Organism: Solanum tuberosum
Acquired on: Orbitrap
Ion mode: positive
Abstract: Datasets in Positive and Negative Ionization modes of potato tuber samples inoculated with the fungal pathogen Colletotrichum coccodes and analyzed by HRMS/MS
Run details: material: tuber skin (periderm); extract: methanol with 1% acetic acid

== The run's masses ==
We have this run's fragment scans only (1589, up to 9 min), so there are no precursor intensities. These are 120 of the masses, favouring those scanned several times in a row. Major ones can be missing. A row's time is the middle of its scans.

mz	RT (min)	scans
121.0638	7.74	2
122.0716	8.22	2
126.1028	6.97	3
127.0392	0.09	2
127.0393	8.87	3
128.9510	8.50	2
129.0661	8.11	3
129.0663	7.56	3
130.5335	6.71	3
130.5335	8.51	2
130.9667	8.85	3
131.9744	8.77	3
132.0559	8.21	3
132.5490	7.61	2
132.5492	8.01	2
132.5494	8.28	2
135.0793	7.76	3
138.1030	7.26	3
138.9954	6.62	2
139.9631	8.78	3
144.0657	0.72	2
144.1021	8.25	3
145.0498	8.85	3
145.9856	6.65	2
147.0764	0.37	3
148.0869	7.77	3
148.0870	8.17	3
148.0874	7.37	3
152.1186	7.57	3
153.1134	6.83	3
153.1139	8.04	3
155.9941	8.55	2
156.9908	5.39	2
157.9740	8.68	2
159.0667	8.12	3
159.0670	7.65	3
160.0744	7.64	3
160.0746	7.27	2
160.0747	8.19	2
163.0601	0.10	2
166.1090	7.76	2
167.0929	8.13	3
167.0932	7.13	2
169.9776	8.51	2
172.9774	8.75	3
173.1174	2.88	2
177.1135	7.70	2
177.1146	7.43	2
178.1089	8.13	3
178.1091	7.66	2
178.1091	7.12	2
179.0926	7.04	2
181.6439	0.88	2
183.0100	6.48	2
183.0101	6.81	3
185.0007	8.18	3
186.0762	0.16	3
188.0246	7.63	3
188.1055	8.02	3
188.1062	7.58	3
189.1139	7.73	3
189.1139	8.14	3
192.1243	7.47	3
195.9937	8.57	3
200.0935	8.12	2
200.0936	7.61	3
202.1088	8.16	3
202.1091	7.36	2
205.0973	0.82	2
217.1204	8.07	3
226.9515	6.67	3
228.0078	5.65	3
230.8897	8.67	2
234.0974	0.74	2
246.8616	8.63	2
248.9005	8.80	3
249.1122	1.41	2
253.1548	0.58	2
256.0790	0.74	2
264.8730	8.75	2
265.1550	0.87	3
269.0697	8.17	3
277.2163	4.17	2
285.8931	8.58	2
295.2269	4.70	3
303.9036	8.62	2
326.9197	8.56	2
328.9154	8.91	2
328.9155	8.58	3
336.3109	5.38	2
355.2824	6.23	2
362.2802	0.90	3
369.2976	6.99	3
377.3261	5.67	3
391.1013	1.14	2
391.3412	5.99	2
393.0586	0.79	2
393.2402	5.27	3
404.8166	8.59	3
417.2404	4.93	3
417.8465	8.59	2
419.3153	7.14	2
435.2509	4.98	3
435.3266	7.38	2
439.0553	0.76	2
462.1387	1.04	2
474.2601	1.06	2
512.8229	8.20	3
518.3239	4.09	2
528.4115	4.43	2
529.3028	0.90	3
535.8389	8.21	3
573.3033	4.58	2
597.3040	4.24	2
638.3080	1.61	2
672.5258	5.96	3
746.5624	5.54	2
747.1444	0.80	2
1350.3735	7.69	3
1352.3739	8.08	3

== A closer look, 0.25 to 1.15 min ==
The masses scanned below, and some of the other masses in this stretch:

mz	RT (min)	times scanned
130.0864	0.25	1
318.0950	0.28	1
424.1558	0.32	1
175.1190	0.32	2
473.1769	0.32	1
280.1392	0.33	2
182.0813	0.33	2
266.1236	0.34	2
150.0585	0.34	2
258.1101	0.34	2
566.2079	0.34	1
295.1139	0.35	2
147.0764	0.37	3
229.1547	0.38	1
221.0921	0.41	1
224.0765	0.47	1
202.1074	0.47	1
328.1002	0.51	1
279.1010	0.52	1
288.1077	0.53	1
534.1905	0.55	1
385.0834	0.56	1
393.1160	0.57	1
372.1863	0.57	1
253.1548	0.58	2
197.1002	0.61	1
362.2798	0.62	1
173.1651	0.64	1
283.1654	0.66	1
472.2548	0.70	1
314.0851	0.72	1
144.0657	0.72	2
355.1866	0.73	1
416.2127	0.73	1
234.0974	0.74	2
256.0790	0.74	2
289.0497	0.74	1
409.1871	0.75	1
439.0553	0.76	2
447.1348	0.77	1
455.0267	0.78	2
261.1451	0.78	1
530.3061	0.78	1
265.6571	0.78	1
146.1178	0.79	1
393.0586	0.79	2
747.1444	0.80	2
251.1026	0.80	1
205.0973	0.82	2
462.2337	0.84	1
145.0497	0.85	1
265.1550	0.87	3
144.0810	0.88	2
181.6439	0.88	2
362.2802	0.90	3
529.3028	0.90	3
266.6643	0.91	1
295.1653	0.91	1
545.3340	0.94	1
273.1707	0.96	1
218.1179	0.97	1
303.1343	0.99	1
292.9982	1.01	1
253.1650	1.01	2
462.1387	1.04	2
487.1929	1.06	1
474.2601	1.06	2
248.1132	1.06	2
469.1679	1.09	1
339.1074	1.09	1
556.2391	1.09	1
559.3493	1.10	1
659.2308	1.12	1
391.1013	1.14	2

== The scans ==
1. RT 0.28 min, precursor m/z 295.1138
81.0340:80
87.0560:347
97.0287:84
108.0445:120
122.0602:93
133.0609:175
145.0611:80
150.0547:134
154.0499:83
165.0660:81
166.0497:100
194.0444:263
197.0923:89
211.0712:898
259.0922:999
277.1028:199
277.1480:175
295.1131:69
Assigned ions: 211.0712 C9H11N2O4+, 194.0444 C9H8NO4+, 133.0609 C4H9N2O3+, 87.0560 C3H7N2O+. C10H19N2O8+; most likely C10H18N2O8 as [M+H]+. No structure assigned. Confidence 0.98. Likely class: Carboxylic acids and derivatives.
Structure candidates for C10H18N2O8 [M+H]+, most likely first: Fructose-asparagine, NC(=O)CC(NCC(=O)C(O)C(O)C(O)CO)C(=O)O 31%; NC(=O)CC(NCC1(O)OCC(O)C(O)C1O)C(=O)O 4%; NC(=O)CC(NC(C=O)C(O)C(O)C(O)CO)C(=O)O (in silico) 4%; something else 61%

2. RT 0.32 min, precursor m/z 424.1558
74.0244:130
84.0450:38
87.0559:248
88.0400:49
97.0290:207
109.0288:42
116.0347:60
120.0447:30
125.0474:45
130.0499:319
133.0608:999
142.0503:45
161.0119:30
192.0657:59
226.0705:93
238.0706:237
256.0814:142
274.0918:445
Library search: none. No formula scored well. Fragments with one fitting formula: 130.0499 C5H8NO3+, 116.0347 C4H6NO3+, 97.0290 C5H5O2+, 87.0559 C3H7N2O+, 74.0244 C2H4NO2+.

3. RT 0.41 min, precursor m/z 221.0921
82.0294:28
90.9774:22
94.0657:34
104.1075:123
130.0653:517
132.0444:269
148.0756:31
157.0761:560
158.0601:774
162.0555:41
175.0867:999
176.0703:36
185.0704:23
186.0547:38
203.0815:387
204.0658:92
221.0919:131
Assigned product ions: 203.0815 C11H11N2O2+, 175.0867 C10H11N2O+, 158.0601 C10H8NO+, 157.0761 C10H9N2+, 132.0444 C8H6NO+, 130.0653 C9H8N+. [M+H]+ of C11H12N2O3; best candidate, uncertain: Oxindolylalanine, NC(CC1C(=O)Nc2ccccc21)C(=O)O. Confidence 0.63.
Structure candidates for C11H12N2O3 [M+H]+, most likely first: Oxindolylalanine, NC(CC1C(=O)Nc2ccccc21)C(=O)O 63%; O=C(O)C1CC2c3ccccc3NOC2N1 4%; 2-(3-amino-2-oxo-3,4-dihydro-1H-quinolin-4-yl)acetic acid, NC1C(=O)Nc2ccccc2C1CC(=O)O 4%; O=C(O)C1CC2(O)c3ccccc3NC2N1 3%; something else 26%

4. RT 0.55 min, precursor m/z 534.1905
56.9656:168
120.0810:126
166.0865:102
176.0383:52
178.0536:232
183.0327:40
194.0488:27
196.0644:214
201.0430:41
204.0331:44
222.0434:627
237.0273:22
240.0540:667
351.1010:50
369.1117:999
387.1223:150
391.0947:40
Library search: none. Formula candidates: C25H32N3O8S+, score 0.22. Fragments with one fitting formula: 120.0810 C8H10N+.

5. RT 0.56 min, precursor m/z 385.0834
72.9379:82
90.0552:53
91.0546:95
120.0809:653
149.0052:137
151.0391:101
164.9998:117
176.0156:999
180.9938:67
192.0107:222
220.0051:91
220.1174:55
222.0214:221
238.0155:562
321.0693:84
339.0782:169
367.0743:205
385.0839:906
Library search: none. No formula scored well. Losses from the precursor: H2O to 367.0743, CH2O2 to 339.0782. Fragments with one fitting formula: 120.0809 C8H10N+, 91.0546 C7H7+, 90.0552 C3H8NO2+. Often a marker: 120.0809 (phenylalanine immonium); isomers are possible.

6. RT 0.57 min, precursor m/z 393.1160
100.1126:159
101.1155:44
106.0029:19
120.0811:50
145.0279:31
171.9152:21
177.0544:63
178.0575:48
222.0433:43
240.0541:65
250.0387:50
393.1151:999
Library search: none. No formula scored well. Fragments with one fitting formula: 120.0811 C8H10N+, 100.1126 C6H14N+. Often a marker: 120.0811 (phenylalanine immonium); isomers are possible.

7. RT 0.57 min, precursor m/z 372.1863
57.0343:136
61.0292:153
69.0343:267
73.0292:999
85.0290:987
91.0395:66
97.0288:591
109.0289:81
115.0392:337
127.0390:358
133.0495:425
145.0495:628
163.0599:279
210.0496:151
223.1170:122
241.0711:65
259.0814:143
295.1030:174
Peaks explained: 85.0290 C4H5O2+, 73.0292 C3H5O2+. [M+NH4]+ of C14H26O10; a weak lead is CCCOC1OC(COC2OCC(O)C(O)C2O)C(O)C(O)C1O or something close to it. Confidence 0.50. Likely class: Organooxygen compounds.
Structure candidates for C14H26O10 [M+NH4]+, most likely first: CCCOC1OC(COC2OCC(O)C(O)C2O)C(O)C(O)C1O 25%; CC(C)OC1OC(COC2OCC(O)C(O)C2O)C(O)C(O)C1O 4%; something else 71%

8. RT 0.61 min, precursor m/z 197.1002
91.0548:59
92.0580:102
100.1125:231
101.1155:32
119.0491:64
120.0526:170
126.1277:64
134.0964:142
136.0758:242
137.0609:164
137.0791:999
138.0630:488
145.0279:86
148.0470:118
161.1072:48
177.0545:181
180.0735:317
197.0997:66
Composition C10H14NO3+; not identified further. The selected precursor is its M+1 isotope peak.

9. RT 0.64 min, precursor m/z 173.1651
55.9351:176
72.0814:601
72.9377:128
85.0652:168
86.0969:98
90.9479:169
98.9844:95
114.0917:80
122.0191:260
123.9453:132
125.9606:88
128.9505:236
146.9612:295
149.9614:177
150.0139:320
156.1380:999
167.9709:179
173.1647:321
Assigned product ions: 156.1380 C9H18NO+, 72.0814 C4H10N+. C9H21N2O+; most likely C9H20N2O as [M+H]+. No structure assigned.

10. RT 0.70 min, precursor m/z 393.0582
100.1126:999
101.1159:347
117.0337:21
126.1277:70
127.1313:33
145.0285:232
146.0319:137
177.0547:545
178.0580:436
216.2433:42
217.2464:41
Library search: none. No formula scored well. Fragments with one fitting formula: 126.1277 C8H16N+, 100.1126 C6H14N+.

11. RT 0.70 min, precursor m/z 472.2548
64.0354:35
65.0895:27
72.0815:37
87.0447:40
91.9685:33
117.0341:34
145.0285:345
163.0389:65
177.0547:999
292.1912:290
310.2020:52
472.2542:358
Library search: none. Formula candidates: C23H38NO9+, score 0.82. Losses from the precursor: C6H12O6 to 292.1912.

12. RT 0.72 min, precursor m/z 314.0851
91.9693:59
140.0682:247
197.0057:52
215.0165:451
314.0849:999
C11H17NNaO8+; most likely C11H17NO8 as [M+Na]+. No structure assigned. Confidence 0.91. Likely class: Carboxylic acids and derivatives. This scan alone may not settle the call.
Structure candidates for C11H17NO8 [M+Na]+, most likely first: CC(C)C(N)C(=O)OC(CC(=O)O)(CC(=O)O)C(=O)O 20%; CC(C)C(NC(=O)C(O)(CC(=O)O)CC(=O)O)C(=O)O (in silico) 5%; something else 75%

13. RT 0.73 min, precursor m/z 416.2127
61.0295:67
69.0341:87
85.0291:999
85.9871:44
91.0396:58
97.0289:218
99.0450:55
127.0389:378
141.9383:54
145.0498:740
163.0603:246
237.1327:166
Peaks explained: 163.0603 C6H11O5+, 145.0498 C6H9O4+, 127.0389 C6H7O3+, 85.0291 C4H5O2+. [M+NH4]+ of C16H30O11; a weak lead is CCCCOC1OC(CO)C(OC2OC(CO)C(O)C(O)C2O)C(O)C1O or something close to it. Confidence 0.52.
Structure candidates for C16H30O11 [M+NH4]+, most likely first: CCCCOC1OC(CO)C(OC2OC(CO)C(O)C(O)C2O)C(O)C1O 34%; something else 66%

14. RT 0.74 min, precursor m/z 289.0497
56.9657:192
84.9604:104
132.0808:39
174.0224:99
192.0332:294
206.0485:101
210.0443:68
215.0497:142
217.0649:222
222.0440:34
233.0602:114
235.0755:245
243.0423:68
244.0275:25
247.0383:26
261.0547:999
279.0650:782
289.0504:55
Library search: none. No formula scored well. Losses from the precursor: CO to 261.0547, C2H2O3 to 215.0497.

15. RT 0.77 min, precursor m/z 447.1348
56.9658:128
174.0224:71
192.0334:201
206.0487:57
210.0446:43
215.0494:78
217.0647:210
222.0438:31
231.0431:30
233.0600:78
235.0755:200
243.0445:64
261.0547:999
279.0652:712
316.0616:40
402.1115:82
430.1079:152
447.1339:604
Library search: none. Formula candidates: C20H23N4O6S+, score 0.23.

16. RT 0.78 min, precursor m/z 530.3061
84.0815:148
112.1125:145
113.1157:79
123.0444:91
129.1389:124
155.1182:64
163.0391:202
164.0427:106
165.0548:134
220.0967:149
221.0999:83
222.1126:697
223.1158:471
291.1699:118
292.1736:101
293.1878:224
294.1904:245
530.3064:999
C28H41N4O6+; most likely C28H40N4O6 as [M+H]+. No structure assigned. Confidence 0.89. Likely class: Phenols. The selected precursor is its M+1 isotope peak.

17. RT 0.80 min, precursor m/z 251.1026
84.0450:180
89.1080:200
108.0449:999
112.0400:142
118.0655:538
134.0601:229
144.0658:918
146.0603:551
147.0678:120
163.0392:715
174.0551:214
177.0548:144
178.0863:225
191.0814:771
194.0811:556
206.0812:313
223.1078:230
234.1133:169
Assigned ions: 194.0811 C10H12NO3+, 191.0814 C10H11N2O2+, 163.0392 C9H7O3+, 146.0603 C9H8NO+, 144.0658 C6H10NO3+, 108.0449 C6H6NO+. Ion formula probably C12H15N2O4+. Confidence 0.53.

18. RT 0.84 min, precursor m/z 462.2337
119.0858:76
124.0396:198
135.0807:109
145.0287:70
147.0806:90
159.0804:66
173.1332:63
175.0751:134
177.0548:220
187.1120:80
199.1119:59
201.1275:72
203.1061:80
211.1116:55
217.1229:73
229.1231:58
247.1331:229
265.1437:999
Peaks explained: 265.1437 C15H21O4+, 247.1331 C15H19O3+, 177.0548 C10H9O3+, 175.0751 C11H11O2+, 147.0806 C10H11O+, 135.0807 C9H11O+. [M+NH4]+ of C21H32O10; a weak lead is dihydrophaseic acid 4-O-glucoside, CC(C=CC1(O)C2(C)COC1(C)CC(OC1OC(CO)C(O)C(O)C1O)C2)=CC(=O)O or something close to it. Confidence 0.58. Likely class: Prenol lipids.

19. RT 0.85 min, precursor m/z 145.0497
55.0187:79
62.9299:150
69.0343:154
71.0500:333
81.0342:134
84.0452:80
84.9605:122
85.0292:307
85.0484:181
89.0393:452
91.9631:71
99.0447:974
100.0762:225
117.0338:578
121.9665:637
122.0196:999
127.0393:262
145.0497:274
Composition C6H9O4+; not identified further. This scan alone may not settle the call. Much of the strong signal is not assigned to this ion.

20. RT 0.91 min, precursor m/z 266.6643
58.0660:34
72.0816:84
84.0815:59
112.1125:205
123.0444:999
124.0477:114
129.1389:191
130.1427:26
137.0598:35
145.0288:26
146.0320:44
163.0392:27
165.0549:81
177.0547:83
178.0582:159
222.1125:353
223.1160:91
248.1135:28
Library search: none. No formula scored well.

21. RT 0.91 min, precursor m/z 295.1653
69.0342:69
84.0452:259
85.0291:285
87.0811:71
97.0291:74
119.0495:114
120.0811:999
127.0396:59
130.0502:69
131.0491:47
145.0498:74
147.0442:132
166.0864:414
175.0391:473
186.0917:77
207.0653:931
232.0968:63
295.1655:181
Fragment formulas: 207.0653 C11H11O4+, 166.0864 C9H12NO2+, 147.0442 C9H7O2+, 120.0811 C8H10N+, 85.0291 C4H5O2+, 84.0452 C4H6NO+. [M+H]+ of C15H22N2O4, probably Sinapoylputrescine, COc1cc(C=CC(=O)NCCCCN)cc(OC)c1O. Confidence 0.73.
Structure candidates for C15H22N2O4 [M+H]+, most likely first: Sinapoylputrescine, COc1cc(C=CC(=O)NCCCCN)cc(OC)c1O 73%; something else 27%

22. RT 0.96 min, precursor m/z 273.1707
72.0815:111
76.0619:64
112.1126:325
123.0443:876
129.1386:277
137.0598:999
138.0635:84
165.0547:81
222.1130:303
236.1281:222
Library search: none. No formula scored well. Fragments with one fitting formula: 112.1126 C7H14N+, 72.0815 C4H10N+.

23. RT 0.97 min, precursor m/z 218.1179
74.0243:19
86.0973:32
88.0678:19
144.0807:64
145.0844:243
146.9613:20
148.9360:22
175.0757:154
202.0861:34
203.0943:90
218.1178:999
Assigned product ions: 202.0861 C12H12NO2+, 175.0757 C11H11O2+, 144.0807 C10H10N+, 86.0973 C5H12N+, 74.0243 C2H4NO2+. Composition C13H16NO2+; not identified further. Confidence 0.96.

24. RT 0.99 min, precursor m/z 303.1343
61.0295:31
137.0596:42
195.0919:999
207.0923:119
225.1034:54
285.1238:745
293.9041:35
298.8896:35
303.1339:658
[M+H]+ of C16H18N2O4; best candidate, uncertain: Aspergillspin B, OCC(O)C(O)CC(O)c1nccc2c1[nH]c1ccccc12. Confidence 0.54.
Structure candidates for C16H18N2O4 [M+H]+, most likely first: Aspergillspin B, OCC(O)C(O)CC(O)c1nccc2c1[nH]c1ccccc12 54%; something else 46%

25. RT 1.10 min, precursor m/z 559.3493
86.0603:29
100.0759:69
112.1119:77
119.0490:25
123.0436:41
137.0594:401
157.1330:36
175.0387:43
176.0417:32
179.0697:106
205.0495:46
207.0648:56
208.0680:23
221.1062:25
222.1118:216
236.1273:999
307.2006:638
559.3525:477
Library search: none. No formula scored well. Fragments with one fitting formula: 112.1119 C7H14N+, 100.0759 C5H10NO+.

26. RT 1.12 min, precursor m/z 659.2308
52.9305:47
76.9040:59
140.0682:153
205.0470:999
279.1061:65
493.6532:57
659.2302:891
Assigned ions: 279.1061 C9H20NaO8+, 205.0470 C9H10NaO4+. Ion formula probably C31H40NaO14+. Confidence 0.50.

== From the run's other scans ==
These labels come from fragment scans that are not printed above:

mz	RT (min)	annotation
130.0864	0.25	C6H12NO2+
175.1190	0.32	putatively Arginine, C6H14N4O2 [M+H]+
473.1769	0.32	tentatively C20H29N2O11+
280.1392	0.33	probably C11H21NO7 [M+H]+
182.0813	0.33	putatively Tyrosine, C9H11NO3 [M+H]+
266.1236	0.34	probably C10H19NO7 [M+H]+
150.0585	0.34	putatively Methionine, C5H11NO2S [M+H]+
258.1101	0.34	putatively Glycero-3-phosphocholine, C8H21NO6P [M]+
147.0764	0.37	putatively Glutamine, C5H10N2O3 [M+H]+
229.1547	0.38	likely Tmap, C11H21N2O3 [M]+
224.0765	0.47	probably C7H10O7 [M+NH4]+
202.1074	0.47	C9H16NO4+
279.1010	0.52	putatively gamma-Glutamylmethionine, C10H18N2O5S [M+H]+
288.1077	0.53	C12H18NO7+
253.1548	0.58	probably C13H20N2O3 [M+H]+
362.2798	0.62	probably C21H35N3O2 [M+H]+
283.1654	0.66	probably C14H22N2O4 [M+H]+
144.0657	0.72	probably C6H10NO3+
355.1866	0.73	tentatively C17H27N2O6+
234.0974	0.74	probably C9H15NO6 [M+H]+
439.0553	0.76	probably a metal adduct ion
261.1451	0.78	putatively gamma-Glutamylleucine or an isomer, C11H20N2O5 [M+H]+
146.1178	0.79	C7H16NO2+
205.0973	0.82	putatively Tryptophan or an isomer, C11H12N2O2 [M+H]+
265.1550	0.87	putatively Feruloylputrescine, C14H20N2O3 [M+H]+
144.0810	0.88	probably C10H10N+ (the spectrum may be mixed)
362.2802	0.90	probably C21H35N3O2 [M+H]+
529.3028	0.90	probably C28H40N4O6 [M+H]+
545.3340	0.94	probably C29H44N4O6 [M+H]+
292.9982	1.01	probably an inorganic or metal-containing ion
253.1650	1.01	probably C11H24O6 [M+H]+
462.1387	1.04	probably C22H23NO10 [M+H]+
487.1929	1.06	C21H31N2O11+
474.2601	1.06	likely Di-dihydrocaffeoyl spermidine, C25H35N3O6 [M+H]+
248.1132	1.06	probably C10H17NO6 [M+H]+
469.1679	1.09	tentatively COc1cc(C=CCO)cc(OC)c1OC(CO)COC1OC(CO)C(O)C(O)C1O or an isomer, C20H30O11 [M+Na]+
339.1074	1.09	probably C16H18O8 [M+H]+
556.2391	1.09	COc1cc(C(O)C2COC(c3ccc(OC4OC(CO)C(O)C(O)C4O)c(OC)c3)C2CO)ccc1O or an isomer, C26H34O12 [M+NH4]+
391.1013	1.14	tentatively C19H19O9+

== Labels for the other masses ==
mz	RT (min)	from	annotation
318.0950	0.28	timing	probably [M+K]+ of the molecule that gives 280.1392 (C11H21NO7)
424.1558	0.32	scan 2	unknown
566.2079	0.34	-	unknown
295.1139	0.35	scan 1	probably C10H18N2O8 [M+H]+
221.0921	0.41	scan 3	tentatively Oxindolylalanine, C11H12N2O3 [M+H]+
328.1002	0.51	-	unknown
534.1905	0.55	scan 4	unknown
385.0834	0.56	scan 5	unknown
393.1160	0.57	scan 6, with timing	probably [M+K]+ of the molecule that gives 372.1863 (tentatively CCCOC1OC(COC2OCC(O)C(O)C2O)C(O)C(O)C1O or an isomer)
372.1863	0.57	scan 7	tentatively CCCOC1OC(COC2OCC(O)C(O)C2O)C(O)C(O)C1O or an isomer, C14H26O10 [M+NH4]+
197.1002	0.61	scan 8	perhaps an isotope peak of C10H14NO3+
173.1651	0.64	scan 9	probably C9H20N2O [M+H]+
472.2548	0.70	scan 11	unknown
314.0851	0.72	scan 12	probably C11H17NO8 [M+Na]+
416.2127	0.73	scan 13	tentatively CCCCOC1OC(CO)C(OC2OC(CO)C(O)C(O)C2O)C(O)C1O or an isomer, C16H30O11 [M+NH4]+
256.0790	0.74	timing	probably [M+Na]+ of the molecule that gives 234.0974 (C9H15NO6)
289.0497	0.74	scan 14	unknown
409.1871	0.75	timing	probably [2M+H]+ of the molecule that gives 205.0973 (putatively Tryptophan or an isomer)
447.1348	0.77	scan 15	unknown
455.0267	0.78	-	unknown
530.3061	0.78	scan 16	perhaps an isotope peak of C28H41N4O6+
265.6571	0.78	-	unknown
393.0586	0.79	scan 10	unknown
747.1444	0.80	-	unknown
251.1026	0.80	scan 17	tentatively C12H15N2O4+
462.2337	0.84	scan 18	tentatively dihydrophaseic acid 4-O-glucoside or an isomer, C21H32O10 [M+NH4]+
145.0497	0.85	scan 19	probably C6H9O4+ (the spectrum may be mixed)
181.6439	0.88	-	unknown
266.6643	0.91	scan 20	unknown
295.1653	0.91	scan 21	likely Sinapoylputrescine, C15H22N2O4 [M+H]+
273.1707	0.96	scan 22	unknown
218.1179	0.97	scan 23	C13H16NO2+
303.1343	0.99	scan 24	tentatively Aspergillspin B, C16H18N2O4 [M+H]+
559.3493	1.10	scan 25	unknown
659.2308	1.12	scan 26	tentatively C31H40NaO14+

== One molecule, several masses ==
- At 0.33 min, 2 masses probably come from one molecule, C11H21NO7: 280.1392 [M+H]+ and 318.0950 [M+K]+.
- At 0.57 min, 2 masses probably come from one molecule, tentatively CCCOC1OC(COC2OCC(O)C(O)C2O)C(O)C(O)C1O or an isomer (C14H26O10): 372.1863 [M+NH4]+ and 393.1160 [M+K]+.
- At 0.74 min, 2 masses probably come from one molecule, C9H15NO6: 234.0974 [M+H]+ and 256.0790 [M+Na]+.
- At 0.82 min, 2 masses probably come from one molecule, putatively Tryptophan or an isomer (C11H12N2O2): 205.0973 [M+H]+ and 409.1871 [2M+H]+.